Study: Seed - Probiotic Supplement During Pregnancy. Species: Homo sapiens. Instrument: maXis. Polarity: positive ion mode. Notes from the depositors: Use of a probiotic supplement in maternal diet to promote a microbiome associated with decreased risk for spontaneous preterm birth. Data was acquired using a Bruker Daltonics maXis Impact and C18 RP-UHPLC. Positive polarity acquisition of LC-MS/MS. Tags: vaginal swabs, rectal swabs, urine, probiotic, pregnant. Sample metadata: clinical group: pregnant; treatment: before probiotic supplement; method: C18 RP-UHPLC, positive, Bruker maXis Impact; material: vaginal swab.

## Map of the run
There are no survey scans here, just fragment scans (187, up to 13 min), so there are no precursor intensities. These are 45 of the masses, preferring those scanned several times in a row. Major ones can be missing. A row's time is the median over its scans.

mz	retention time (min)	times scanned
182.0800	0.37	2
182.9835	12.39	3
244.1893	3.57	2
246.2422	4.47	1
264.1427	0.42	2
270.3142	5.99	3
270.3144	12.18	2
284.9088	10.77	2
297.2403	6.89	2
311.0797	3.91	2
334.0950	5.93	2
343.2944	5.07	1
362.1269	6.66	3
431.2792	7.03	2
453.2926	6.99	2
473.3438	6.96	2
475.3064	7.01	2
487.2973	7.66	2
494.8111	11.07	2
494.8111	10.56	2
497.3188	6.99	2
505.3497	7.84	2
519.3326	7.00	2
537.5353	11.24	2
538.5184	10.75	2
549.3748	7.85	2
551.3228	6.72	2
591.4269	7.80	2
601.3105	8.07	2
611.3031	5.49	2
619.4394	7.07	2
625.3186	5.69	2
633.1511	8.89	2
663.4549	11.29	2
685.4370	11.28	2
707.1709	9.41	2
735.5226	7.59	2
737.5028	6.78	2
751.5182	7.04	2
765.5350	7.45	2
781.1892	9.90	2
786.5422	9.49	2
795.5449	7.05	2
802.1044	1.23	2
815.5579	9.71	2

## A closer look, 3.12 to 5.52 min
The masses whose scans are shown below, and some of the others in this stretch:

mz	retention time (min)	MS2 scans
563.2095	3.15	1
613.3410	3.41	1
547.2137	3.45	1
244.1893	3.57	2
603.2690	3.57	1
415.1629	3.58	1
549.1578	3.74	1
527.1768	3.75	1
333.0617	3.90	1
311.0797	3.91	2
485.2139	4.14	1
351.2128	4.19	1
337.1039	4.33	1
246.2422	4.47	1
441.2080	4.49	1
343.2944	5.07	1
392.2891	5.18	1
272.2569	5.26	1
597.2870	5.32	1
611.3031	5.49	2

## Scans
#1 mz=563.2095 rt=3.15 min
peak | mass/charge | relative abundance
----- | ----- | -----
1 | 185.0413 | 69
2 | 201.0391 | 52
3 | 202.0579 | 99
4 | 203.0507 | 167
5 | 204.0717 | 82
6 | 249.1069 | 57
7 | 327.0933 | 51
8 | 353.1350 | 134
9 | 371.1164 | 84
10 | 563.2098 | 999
Ion formula probably C26H36NaO12+. Confidence 0.75.
Peak assignments: 185.0413: C6H10NaO5+; 353.1350: C19H22NaO5+; 563.2098: C26H36NaO12+ (precursor)

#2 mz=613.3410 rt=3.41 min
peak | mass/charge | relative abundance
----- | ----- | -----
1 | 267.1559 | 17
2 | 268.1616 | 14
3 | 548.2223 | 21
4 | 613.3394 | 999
Ion formula C26H54NaO14+; adduct and structure open. This ion alone may not settle the call.

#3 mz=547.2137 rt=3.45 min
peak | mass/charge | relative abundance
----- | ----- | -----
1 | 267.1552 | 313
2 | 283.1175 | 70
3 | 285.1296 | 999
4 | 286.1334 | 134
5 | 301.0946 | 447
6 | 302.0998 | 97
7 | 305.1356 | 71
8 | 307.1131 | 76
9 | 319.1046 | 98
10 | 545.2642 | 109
Tentative formulas, best first: C26H36NaO11+ 0.19.

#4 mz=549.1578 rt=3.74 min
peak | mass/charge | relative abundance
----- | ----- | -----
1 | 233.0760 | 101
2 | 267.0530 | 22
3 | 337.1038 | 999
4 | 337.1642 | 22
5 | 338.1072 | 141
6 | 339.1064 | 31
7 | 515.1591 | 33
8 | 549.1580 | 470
[M+Na]+ of C24H30O13; a weak lead is COc1cc(C(=O)OCC2OC(Oc3cc(OC)c(OC)c(OC)c3)C(O)C(O)C2O)cc(OC)c1O or something close to it. This ion alone may not settle the call. Confidence 0.52.
Peak assignments: 337.1038: C18H18NaO5+; 549.1580: C24H30NaO13+ (precursor)

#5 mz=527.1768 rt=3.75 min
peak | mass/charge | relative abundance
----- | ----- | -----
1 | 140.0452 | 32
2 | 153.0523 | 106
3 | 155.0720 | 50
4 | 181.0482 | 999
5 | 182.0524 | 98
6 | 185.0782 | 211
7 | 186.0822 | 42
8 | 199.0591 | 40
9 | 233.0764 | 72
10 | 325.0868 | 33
Comes out with scan 4, and the two masses fit one molecule, C24H30O13, as [M+Na]+ there and [M+H]+ here. [M+H]+ of C24H30O13; a weak lead is COc1cc(C(=O)OCC2OC(Oc3cc(OC)c(OC)c(OC)c3)C(O)C(O)C2O)cc(OC)c1O or something close to it. Confidence 0.52. Likely class: Tannins. This scan alone may not settle the call.
Chance of each structure for C24H30O13 [M+H]+: COc1cc(C(=O)OCC2OC(Oc3cc(OC)c(OC)c(OC)c3)C(O)C(O)C2O)cc(OC)c1O (0.14); not listed (0.86)
Peak assignments: 155.0720: C8H11O3+; 181.0482: C9H9O4+

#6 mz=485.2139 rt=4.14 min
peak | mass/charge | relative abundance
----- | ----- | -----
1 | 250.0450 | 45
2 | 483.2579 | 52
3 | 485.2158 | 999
Ion formula probably C25H34NaO8+. This ion alone may not settle the call.

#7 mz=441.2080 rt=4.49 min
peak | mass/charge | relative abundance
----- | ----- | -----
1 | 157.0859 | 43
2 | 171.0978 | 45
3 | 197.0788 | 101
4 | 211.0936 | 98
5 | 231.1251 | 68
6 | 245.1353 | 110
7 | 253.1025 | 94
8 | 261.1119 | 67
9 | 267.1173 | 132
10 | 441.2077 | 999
Ion formula C20H34NaO9+; adduct and structure open. Confidence 1.00.
Peak assignments: 157.0859: C8H13O3+; 171.0978: C7H16NaO3+; 197.0788: C8H14NaO4+; 211.0936: C9H16NaO4+; 231.1251: C11H19O5+; 245.1353: C10H22NaO5+ loss of C10H12O4; 253.1025: C11H18NaO5+ loss of C9H16O4; 261.1119: C13H18NaO4+ loss of C7H16O5; 441.2077: C20H34NaO9+ (precursor)

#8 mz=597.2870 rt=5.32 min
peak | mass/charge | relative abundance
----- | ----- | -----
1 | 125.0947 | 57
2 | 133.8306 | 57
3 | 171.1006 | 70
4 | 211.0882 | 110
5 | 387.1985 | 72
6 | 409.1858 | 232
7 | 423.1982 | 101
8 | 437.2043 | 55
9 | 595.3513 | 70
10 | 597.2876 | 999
Ion formula probably C28H46NaO12+.

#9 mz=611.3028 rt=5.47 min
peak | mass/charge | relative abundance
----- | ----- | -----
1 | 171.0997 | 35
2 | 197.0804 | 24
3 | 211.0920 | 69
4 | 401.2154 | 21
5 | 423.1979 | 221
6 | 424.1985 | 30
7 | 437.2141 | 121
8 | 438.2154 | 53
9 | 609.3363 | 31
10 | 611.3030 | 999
Ion formula probably C29H48NaO12+.
Peak assignments: 171.0997: C7H16NaO3+; 211.0920: C9H16NaO4+; 611.3030: C29H48NaO12+ (precursor)

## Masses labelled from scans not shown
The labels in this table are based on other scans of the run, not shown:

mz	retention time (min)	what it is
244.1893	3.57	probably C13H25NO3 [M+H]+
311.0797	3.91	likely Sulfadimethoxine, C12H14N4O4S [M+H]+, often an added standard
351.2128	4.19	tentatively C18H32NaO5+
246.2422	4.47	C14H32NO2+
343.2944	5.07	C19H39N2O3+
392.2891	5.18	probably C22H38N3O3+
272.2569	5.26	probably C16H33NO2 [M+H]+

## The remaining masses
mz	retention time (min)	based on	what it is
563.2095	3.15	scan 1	tentatively C26H36NaO12+
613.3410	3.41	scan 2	probably C26H54NaO14+
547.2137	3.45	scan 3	unlabelled
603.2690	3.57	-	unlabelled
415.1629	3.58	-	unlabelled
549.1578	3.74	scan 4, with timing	probably [M+Na]+ of the molecule that gives 527.1768 (C24H30O13)
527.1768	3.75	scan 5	tentatively COc1cc(C(=O)OCC2OC(Oc3cc(OC)c(OC)c(OC)c3)C(O)C(O)C2O)cc(OC)c1O or an isomer, C24H30O13 [M+H]+
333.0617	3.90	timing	probably [M+Na]+ of the molecule that gives 311.0797 (likely Sulfadimethoxine), often an added standard
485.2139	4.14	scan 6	tentatively C25H34NaO8+
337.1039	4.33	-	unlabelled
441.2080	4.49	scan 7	C20H34NaO9+
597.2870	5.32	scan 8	tentatively C28H46NaO12+
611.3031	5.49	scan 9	tentatively C29H48NaO12+

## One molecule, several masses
- At 3.75 min, 2 masses probably come from one molecule, tentatively COc1cc(C(=O)OCC2OC(Oc3cc(OC)c(OC)c(OC)c3)C(O)C(O)C2O)cc(OC)c1O or an isomer (C24H30O13): 527.1768 [M+H]+ and 549.1578 [M+Na]+.
- At 3.91 min, 2 masses probably come from one molecule, likely Sulfadimethoxine (C12H14N4O4S), often an added standard: 311.0797 [M+H]+ and 333.0617 [M+Na]+.